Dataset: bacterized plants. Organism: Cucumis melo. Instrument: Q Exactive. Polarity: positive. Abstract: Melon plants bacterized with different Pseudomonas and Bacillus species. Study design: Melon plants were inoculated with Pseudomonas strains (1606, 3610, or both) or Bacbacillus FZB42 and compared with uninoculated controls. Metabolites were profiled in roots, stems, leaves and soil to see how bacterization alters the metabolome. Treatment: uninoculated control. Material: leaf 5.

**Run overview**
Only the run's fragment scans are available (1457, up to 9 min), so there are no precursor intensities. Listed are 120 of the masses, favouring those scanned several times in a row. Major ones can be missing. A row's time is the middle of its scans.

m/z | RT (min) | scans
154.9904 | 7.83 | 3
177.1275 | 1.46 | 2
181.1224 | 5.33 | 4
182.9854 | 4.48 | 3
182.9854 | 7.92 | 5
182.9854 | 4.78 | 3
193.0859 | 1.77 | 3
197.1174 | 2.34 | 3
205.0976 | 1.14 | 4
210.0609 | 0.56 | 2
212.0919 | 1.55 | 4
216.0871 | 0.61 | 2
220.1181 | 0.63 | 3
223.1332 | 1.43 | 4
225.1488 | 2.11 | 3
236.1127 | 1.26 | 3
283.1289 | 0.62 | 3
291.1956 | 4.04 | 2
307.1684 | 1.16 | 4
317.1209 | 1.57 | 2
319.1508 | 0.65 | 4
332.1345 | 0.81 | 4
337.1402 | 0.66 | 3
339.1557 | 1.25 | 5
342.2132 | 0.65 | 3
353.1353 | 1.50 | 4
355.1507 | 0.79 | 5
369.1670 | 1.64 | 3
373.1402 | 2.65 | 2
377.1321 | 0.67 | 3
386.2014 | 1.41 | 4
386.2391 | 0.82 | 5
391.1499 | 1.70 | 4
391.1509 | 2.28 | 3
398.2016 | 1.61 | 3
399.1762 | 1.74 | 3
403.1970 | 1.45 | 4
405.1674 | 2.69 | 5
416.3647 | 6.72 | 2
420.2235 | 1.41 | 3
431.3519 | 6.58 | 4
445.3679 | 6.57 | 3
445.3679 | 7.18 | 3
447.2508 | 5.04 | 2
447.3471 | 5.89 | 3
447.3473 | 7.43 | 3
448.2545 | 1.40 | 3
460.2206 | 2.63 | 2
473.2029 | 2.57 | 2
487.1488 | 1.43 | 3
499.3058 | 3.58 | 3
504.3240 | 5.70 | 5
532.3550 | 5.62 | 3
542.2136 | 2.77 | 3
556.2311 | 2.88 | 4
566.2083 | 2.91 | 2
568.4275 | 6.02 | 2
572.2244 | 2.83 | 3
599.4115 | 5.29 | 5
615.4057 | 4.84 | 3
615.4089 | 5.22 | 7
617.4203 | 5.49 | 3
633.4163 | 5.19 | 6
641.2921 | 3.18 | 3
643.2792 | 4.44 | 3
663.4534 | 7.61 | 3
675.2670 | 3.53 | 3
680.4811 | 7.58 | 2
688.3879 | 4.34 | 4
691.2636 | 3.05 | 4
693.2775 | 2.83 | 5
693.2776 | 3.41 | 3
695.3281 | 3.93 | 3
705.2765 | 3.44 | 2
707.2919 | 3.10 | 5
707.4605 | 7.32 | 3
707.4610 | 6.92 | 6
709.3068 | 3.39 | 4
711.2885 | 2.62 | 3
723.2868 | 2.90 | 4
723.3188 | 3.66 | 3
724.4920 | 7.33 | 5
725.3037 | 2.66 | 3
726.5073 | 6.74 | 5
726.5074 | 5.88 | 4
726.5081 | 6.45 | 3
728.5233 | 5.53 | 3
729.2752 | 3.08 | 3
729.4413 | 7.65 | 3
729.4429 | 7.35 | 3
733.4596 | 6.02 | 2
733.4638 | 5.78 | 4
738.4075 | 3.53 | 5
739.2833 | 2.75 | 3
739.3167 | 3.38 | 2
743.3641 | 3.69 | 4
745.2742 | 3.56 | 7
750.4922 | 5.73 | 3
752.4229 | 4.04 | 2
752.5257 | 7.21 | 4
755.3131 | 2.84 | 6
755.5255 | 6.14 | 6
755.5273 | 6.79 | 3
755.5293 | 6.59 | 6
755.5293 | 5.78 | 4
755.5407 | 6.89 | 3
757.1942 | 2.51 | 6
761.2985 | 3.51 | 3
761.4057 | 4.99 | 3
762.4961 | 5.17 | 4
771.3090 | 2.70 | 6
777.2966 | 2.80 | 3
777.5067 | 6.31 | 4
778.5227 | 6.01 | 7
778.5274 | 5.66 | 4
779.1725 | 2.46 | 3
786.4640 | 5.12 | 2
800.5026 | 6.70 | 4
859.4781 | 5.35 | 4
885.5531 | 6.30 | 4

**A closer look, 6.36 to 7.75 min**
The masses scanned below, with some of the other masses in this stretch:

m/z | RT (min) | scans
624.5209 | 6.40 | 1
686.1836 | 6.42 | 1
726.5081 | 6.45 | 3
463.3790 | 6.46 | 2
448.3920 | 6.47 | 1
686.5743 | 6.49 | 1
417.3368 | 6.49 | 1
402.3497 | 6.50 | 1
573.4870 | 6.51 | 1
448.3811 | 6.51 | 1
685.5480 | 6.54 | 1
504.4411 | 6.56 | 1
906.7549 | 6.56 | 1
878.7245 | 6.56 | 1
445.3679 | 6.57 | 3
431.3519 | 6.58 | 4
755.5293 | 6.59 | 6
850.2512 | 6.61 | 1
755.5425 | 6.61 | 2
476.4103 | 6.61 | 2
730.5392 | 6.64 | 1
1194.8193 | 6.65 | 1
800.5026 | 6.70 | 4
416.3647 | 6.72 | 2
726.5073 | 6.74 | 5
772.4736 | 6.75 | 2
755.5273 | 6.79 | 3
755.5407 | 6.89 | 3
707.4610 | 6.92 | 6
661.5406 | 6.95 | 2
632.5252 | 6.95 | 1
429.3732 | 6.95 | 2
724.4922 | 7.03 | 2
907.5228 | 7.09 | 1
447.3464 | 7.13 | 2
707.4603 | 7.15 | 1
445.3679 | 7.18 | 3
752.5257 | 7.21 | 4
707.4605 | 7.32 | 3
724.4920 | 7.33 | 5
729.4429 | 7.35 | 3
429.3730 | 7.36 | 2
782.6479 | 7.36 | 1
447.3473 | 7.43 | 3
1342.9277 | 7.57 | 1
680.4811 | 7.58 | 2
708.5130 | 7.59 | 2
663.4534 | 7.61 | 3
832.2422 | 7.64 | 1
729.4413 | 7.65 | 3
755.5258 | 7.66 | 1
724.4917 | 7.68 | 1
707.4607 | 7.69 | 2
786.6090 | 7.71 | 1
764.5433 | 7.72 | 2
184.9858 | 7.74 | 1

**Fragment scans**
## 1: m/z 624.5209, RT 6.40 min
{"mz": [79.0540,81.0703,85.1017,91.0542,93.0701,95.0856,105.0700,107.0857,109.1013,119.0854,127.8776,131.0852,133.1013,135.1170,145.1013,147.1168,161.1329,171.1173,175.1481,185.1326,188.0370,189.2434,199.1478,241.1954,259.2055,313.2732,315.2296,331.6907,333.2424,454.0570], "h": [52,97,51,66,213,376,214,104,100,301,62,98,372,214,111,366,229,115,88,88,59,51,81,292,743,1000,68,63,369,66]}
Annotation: Best ion formula, uncertain: C37H70NO6+.
Annotated peaks:
  333.2424 = C21H33O3+
  313.2732 = C19H37O3+
  259.2055 = C18H27O+
  241.1954 = C18H25+
  199.1478 = C15H19+
  185.1326 = C14H17+
  175.1481 = C13H19+
  171.1173 = C13H15+
  161.1329 = C12H17+
  147.1168 = C11H15+
  145.1013 = C11H13+
  135.1170 = C10H15+
  133.1013 = C10H13+
  131.0852 = C10H11+
  119.0854 = C9H11+
  109.1013 = C8H13+
  107.0857 = C8H11+
  105.0700 = C8H9+
  95.0856 = C7H11+
  93.0701 = C7H9+
  91.0542 = C7H7+
  85.1017 = C6H13+
  81.0703 = C6H9+
  79.0540 = C6H7+

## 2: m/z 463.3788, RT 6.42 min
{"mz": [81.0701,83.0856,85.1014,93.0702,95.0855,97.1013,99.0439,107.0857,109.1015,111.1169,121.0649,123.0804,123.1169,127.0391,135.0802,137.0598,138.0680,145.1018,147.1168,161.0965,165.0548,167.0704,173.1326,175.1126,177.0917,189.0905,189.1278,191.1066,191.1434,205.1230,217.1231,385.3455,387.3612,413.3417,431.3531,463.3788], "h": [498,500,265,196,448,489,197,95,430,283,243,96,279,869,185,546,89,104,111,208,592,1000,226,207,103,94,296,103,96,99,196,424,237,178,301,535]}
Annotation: C29H51O4+; most likely C29H50O4 as [M+H]+. No structure assigned.
Ranked candidates for C29H50O4 [M+H]+:
  0.13 CC(=O)C12OC(C)(CCCC(C)CCCC(C)CCCC(C)C)CCC1(O)C(=O)C(C)=C2C
  0.04 Alpha-Tocospiro A, CC(=O)C1(O)C(C)=C(C)C(=O)C12CCC(C)(CCCC(C)CCCC(C)CCCC(C)C)O2
  0.83 not listed
Annotated peaks:
  463.3788 = C29H51O4+ (precursor)
  431.3531 = C28H47O3+ (CH4O lost)
  413.3417 = C28H45O2+
  387.3612 = C27H47O+ (C2H4O3 lost)
  385.3455 = C27H45O+ (C2H6O3 lost)
  217.1231 = C14H17O2+
  205.1230 = C13H17O2+
  191.1434 = C13H19O+
  191.1066 = C12H15O2+
  189.1278 = C13H17O+
  189.0905 = C12H13O2+
  177.0917 = C11H13O2+
  175.1126 = C12H15O+
  173.1326 = C13H17+
  167.0704 = C9H11O3+
  165.0548 = C9H9O3+
  161.0965 = C11H13O+
  147.1168 = C11H15+
  145.1018 = C11H13+
  137.0598 = C8H9O2+
  135.0802 = C9H11O+
  127.0391 = C6H7O3+
  123.1169 = C9H15+
  123.0804 = C8H11O+
  121.0649 = C8H9O+
  111.1169 = C8H15+
  109.1015 = C8H13+
  107.0857 = C8H11+
  99.0439 = C5H7O2+
  97.1013 = C7H13+
  95.0855 = C7H11+
  93.0702 = C7H9+
  85.1014 = C6H13+
  83.0856 = C6H11+
  81.0701 = C6H9+

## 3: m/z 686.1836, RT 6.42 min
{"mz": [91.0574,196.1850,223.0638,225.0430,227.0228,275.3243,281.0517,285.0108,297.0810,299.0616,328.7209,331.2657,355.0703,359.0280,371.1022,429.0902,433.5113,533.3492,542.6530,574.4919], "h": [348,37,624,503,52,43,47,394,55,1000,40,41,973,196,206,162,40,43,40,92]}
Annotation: Reads as siloxane background ion.

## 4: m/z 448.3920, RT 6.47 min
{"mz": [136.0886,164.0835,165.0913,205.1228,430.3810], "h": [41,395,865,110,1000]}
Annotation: Tentative formulas, best first: C26H55ClNO2+, score 0.47. Losses from the precursor: H2O to 430.3810.

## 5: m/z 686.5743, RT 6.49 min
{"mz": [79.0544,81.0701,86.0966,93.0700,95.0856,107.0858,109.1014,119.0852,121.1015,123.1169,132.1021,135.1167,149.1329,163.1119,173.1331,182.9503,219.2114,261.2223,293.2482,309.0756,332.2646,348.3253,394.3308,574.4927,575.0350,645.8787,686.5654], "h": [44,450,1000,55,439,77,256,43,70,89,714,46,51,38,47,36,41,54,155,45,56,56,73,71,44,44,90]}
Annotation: Tentative formulas, best first: C43H76NO5+, score 0.46. Low-mass fragments fit 149.1329 C11H17+, 132.1021 C6H14NO2+, 123.1169 C9H15+, 121.1015 C9H13+, 109.1014 C8H13+, 107.0858 C8H11+, 95.0856 C7H11+, 93.0700 C7H9+, 86.0966 C5H12N+, 81.0701 C6H9+. Possible markers: 86.0966 (leucine or isoleucine immonium).

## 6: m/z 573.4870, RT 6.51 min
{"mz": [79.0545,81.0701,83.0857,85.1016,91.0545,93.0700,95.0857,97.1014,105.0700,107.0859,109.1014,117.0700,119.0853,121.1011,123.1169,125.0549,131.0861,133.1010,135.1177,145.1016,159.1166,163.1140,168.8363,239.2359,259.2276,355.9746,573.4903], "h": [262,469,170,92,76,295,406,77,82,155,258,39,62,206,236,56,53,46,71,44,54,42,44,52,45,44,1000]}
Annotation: Tentative formulas, best first: C37H65O4+, score 0.80. Under C37H65O4+: assigned product ions: 259.2276 C15H31O3+, 159.1166 C12H15+, 145.1016 C11H13+, 135.1177 C10H15+, 133.1010 C10H13+, 131.0861 C10H11+, 123.1169 C9H15+, 121.1011 C9H13+, 119.0853 C9H11+, 117.0700 C9H9+, 109.1014 C8H13+, 107.0859 C8H11+, 105.0700 C8H9+, 97.1014 C7H13+, 95.0857 C7H11+, 93.0700 C7H9+, 91.0545 C7H7+, 85.1016 C6H13+, 83.0857 C6H11+, 81.0701 C6H9+, 79.0545 C6H7+.

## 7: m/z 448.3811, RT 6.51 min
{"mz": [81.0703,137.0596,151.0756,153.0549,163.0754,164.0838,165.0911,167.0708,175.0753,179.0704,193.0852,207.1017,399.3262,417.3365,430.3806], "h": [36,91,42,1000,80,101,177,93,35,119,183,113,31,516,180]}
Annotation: Low-mass fragments fit 167.0708 C9H11O3+, 153.0549 C8H9O3+.

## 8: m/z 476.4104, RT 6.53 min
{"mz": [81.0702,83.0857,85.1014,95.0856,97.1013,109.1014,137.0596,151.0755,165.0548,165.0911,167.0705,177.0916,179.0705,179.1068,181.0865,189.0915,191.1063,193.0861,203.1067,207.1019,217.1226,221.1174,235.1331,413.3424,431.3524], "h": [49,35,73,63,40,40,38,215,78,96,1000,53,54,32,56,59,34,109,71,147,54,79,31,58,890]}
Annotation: Best ion formula, uncertain: C30H54NO3+. This spectrum alone may not be enough to confirm it.
Annotated peaks:
  431.3524 = C28H47O3+ (C2H7N lost)
  413.3424 = C28H45O2+
  221.1174 = C13H17O3+
  217.1226 = C14H17O2+
  207.1019 = C12H15O3+
  203.1067 = C13H15O2+
  193.0861 = C11H13O3+
  189.0915 = C12H13O2+
  181.0865 = C10H13O3+
  179.0705 = C10H11O3+
  177.0916 = C11H13O2+
  167.0705 = C9H11O3+
  165.0911 = C10H13O2+
  165.0548 = C9H9O3+
  151.0755 = C9H11O2+
  109.1014 = C8H13+
  97.1013 = C7H13+
  95.0856 = C7H11+
  85.1014 = C6H13+
  81.0702 = C6H9+

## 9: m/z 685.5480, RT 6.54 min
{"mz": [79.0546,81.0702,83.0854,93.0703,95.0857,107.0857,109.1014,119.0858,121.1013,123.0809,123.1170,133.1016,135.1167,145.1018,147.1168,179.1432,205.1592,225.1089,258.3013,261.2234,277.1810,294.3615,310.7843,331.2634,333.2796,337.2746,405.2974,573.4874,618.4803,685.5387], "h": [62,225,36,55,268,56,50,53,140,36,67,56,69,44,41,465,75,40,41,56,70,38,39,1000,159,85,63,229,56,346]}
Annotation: Tentative formulas, best first: C37H73N4O7+, score 0.12. Low-mass fragments fit 135.1167 C10H15+, 133.1016 C10H13+, 123.1170 C9H15+, 121.1013 C9H13+, 119.0858 C9H11+, 109.1014 C8H13+, 107.0857 C8H11+, 95.0857 C7H11+, 93.0703 C7H9+, 81.0702 C6H9+, 79.0546 C6H7+.

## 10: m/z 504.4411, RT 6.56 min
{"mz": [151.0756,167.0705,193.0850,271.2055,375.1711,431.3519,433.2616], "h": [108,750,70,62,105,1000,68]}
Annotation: Best ion formula, uncertain: C32H58NO3+.
Annotated peaks:
  431.3519 = C28H47O3+ (C4H11N lost)
  271.2055 = C19H27O+
  167.0705 = C9H11O3+
  151.0756 = C9H11O2+

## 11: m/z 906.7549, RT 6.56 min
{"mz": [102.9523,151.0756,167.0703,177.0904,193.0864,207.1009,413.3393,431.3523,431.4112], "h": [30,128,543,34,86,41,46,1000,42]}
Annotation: Best ion formula, uncertain: C58H100NO6+. This ion alone may not settle the call.
Annotated peaks:
  431.4112 = C26H55O4+
  431.3523 = C28H47O3+
  207.1009 = C12H15O3+
  193.0864 = C11H13O3+
  167.0703 = C9H11O3+
  151.0756 = C9H11O2+

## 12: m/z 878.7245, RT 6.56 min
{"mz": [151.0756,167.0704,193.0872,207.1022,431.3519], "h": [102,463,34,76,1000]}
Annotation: C56H96NO6+; most likely C28H46O3 as [2M+NH4]+. No structure assigned. This ion alone may not settle the call.
Annotated peaks:
  431.3519 = C28H47O3+
  207.1022 = C12H15O3+
  167.0704 = C9H11O3+
  151.0756 = C9H11O2+

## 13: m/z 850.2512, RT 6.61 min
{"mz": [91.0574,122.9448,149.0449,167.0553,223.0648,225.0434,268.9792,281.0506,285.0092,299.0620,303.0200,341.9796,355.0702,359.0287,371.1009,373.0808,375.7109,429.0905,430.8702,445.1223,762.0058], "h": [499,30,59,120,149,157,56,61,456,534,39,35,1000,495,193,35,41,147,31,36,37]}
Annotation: Reads as siloxane background ion.

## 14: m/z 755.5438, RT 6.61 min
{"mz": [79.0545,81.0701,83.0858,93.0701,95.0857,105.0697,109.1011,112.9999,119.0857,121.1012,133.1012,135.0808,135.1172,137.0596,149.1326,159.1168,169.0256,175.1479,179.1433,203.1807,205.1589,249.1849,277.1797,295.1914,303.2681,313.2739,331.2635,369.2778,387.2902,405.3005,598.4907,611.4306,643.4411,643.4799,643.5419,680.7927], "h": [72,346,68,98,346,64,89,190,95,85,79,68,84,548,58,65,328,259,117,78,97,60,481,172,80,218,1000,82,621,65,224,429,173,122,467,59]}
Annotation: Tentative formulas, best first: C41H75N2O10+, score 0.21. Low-mass fragments fit 159.1168 C12H15+, 149.1326 C11H17+, 135.1172 C10H15+, 135.0808 C9H11O+, 133.1012 C10H13+, 121.1012 C9H13+, 119.0857 C9H11+, 109.1011 C8H13+, 105.0697 C8H9+, 95.0857 C7H11+, 93.0701 C7H9+, 83.0858 C6H11+, 81.0701 C6H9+, 79.0545 C6H7+.

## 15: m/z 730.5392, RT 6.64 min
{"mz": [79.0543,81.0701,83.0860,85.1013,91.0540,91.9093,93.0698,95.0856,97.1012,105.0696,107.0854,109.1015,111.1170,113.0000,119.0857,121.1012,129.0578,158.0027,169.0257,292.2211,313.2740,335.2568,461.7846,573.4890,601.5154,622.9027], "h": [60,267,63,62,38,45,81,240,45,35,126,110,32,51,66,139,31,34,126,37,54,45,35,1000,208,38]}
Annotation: Best ion formula, uncertain: C40H77NO8P+.
Annotated peaks:
  573.4890 = C37H65O4+
  313.2740 = C19H37O3+
  169.0257 = C4H10O5P+
  121.1012 = C9H13+
  119.0857 = C9H11+
  113.0000 = CH6O4P+
  109.1015 = C8H13+
  107.0854 = C8H11+
  97.1012 = C7H13+
  95.0856 = C7H11+
  93.0698 = C7H9+
  85.1013 = C6H13+
  83.0860 = C6H11+
  81.0701 = C6H9+
  79.0543 = C6H7+

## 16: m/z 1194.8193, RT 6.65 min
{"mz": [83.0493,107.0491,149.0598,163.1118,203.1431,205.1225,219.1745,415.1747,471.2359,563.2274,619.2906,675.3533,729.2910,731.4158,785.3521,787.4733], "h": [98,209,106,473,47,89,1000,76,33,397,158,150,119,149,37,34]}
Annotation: [M+NH4]+ of C73H108O12, probably Antioxidant 1010, CC(C)(C)c1cc(CCC(=O)OCC(COC(=O)CCc2cc(C(C)(C)C)c(O)c(C(C)(C)C)c2)(COC(=O)CCc2cc(C(C)(C)C)c(O)c(C(C)(C)C)c2)COC(=O)CCc2cc(C(C)(C)C)c(O)c(C(C)(C)C)c2)cc(C(C)(C)C)c1O.
Ranked candidates for C73H108O12 [M+NH4]+:
  0.85 Antioxidant 1010, CC(C)(C)c1cc(CCC(=O)OCC(COC(=O)CCc2cc(C(C)(C)C)c(O)c(C(C)(C)C)c2)(COC(=O)CCc2cc(C(C)(C)C)c(O)c(C(C)(C)C)c2)COC(=O)CCc2cc(C(C)(C)C)c(O)c(C(C)(C)C)c2)cc(C(C)(C)C)c1O
  0.15 not listed
Annotated peaks:
  731.4158 = C44H59O9+
  729.2910 = C41H45O12+
  675.3533 = C40H51O9+
  415.1747 = C23H27O7+
  219.1745 = C15H23O+
  205.1225 = C13H17O2+
  203.1431 = C14H19O+
  163.1118 = C11H15O+
  149.0598 = C9H9O2+
  107.0491 = C7H7O+ hydroxybenzyl
  83.0493 = C5H7O+

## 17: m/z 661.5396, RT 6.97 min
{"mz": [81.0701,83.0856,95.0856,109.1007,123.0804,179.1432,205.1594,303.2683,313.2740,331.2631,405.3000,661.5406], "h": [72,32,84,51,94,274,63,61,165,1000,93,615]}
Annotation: Tentative formulas, best first: C41H73O6+, score 0.82. Top candidate: [M+H]+ of C41H72O6. Under C41H73O6+: assigned ions: 405.3000 C25H41O4+, 331.2631 C22H35O2+, 313.2740 C19H37O3+, 303.2683 C21H35O+, 205.1594 C14H21O+, 179.1432 C12H19O+, 123.0804 C8H11O+, 109.1007 C8H13+, 95.0856 C7H11+, 81.0701 C6H9+.

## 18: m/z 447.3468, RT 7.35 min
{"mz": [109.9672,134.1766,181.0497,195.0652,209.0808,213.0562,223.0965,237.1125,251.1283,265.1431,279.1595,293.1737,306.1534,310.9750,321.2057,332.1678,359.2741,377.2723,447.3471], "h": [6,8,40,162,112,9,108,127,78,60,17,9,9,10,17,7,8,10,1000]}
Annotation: Best ion formula, uncertain: C28H47O4+. A better scan would help confirm this.
Annotated peaks:
  447.3471 = C28H47O4+ (precursor)
  359.2741 = C27H35+
  321.2057 = C19H29O4+ (C9H18 lost)
  293.1737 = C17H25O4+ (C11H22 lost)
  279.1595 = C16H23O4+ (C12H24 lost)
  265.1431 = C15H21O4+ (C13H26 lost)
  251.1283 = C14H19O4+ (C14H28 lost)
  237.1125 = C13H17O4+
  223.0965 = C12H15O4+
  209.0808 = C11H13O4+
  195.0652 = C10H11O4+
  181.0497 = C9H9O4+

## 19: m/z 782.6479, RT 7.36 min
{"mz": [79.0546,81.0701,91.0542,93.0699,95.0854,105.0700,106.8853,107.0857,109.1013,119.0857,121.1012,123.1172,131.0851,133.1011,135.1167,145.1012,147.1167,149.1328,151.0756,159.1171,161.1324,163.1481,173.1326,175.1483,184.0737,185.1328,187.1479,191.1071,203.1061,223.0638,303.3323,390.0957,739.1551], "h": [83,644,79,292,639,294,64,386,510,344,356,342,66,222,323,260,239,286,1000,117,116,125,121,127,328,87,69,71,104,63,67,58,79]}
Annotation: Low-mass fragments fit 173.1326 C13H17+, 163.1481 C12H19+, 161.1324 C12H17+, 159.1171 C12H15+, 151.0756 C9H11O2+, 149.1328 C11H17+, 147.1167 C11H15+, 145.1012 C11H13+, 135.1167 C10H15+, 133.1011 C10H13+, 131.0851 C10H11+, 123.1172 C9H15+, 121.1012 C9H13+, 119.0857 C9H11+, 109.1013 C8H13+, 107.0857 C8H11+, 105.0700 C8H9+, 95.0854 C7H11+, 93.0699 C7H9+, 91.0542 C7H7+, 81.0701 C6H9+, 79.0546 C6H7+.

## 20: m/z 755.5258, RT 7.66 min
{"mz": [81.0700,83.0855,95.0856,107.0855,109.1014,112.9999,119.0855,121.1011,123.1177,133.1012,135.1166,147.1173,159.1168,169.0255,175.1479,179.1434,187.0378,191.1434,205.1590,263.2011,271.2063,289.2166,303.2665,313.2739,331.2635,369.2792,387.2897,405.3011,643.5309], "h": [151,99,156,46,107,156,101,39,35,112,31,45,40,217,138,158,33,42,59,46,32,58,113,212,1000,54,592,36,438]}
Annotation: Low-mass fragments fit 133.1012 C10H13+, 119.0855 C9H11+, 109.1014 C8H13+, 95.0856 C7H11+, 83.0855 C6H11+, 81.0700 C6H9+.

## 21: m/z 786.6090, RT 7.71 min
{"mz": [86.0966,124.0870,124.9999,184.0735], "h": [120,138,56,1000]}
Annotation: Low-mass fragments fit 124.0870 C6H10N3+, 86.0966 C5H12N+.

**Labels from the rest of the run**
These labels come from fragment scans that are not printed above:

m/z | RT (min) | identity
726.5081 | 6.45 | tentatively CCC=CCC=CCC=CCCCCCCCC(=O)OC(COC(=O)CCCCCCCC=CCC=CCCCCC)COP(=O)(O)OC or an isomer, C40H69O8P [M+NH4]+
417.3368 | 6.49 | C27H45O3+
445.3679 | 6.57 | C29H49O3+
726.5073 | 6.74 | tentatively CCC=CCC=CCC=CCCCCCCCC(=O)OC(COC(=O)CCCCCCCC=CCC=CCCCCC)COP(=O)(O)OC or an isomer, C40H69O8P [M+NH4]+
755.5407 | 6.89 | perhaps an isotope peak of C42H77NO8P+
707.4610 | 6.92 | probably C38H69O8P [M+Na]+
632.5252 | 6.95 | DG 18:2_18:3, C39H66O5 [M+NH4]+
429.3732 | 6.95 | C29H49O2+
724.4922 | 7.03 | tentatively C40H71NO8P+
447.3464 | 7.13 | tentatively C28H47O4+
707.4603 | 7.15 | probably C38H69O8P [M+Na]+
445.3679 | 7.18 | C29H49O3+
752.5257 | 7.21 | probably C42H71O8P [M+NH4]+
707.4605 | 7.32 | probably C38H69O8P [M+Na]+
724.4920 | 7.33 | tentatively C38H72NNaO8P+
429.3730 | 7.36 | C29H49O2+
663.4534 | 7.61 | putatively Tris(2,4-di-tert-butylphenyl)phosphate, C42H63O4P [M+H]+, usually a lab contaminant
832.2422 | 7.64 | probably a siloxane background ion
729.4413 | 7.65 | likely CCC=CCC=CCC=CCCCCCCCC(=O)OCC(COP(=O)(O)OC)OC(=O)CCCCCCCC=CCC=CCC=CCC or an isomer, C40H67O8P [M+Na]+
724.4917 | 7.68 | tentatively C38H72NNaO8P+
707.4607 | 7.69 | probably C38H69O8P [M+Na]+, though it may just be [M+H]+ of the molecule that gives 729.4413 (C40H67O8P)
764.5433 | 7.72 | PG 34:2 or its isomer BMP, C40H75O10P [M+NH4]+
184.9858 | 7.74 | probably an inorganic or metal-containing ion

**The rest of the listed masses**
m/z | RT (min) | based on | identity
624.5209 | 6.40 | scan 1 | tentatively C37H70NO6+
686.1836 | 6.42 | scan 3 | probably a siloxane background ion
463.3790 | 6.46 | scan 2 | probably C29H50O4 [M+H]+
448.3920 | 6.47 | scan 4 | unknown
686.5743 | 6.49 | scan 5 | unknown
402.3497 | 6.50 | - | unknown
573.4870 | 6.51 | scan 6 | unknown
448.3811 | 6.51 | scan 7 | unknown
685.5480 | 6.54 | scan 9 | unknown
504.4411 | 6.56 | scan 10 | tentatively C32H58NO3+
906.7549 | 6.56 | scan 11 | tentatively C58H100NO6+
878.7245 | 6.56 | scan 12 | probably C28H46O3 [2M+NH4]+
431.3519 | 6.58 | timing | probably [M+H]+ of the molecule that gives 878.7245 (C28H46O3)
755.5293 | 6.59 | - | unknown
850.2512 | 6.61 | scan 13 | probably a siloxane background ion
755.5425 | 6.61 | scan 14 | unknown
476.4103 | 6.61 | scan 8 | tentatively C30H54NO3+
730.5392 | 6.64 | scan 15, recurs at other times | tentatively C40H77NO8P+ (perhaps background, or a peak's tail)
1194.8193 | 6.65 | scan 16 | likely Antioxidant 1010, C73H108O12 [M+NH4]+, usually a lab contaminant
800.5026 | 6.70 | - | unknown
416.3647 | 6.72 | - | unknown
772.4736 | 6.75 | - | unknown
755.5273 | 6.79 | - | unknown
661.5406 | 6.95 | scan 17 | unknown
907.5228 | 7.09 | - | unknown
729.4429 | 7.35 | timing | probably [M+2Na-H]+ of the molecule that gives 707.4605 (C38H69O8P)
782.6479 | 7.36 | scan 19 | unknown
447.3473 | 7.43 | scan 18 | tentatively C28H47O4+
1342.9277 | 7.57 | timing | probably [2M+NH4]+ of the molecule that gives 663.4534 (putatively Tris(2,4-di-tert-butylphenyl)phosphate), usually a lab contaminant
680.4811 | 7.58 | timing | probably [M+NH4]+ of the molecule that gives 663.4534 (putatively Tris(2,4-di-tert-butylphenyl)phosphate), usually a lab contaminant
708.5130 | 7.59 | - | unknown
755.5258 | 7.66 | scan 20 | unknown
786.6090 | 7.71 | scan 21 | unknown

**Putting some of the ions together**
- At 6.56 min, 2 masses probably come from one molecule, C28H46O3: 878.7245 [2M+NH4]+ and 431.3519 [M+H]+.
- At 7.32 min, 2 masses probably come from one molecule, C38H69O8P: 707.4605 [M+Na]+ and 729.4429 [M+2Na-H]+.
- At 7.61 min, 3 masses probably come from one molecule, putatively Tris(2,4-di-tert-butylphenyl)phosphate (C42H63O4P), usually a lab contaminant: 663.4534 [M+H]+, 680.4811 [M+NH4]+ and 1342.9277 [2M+NH4]+.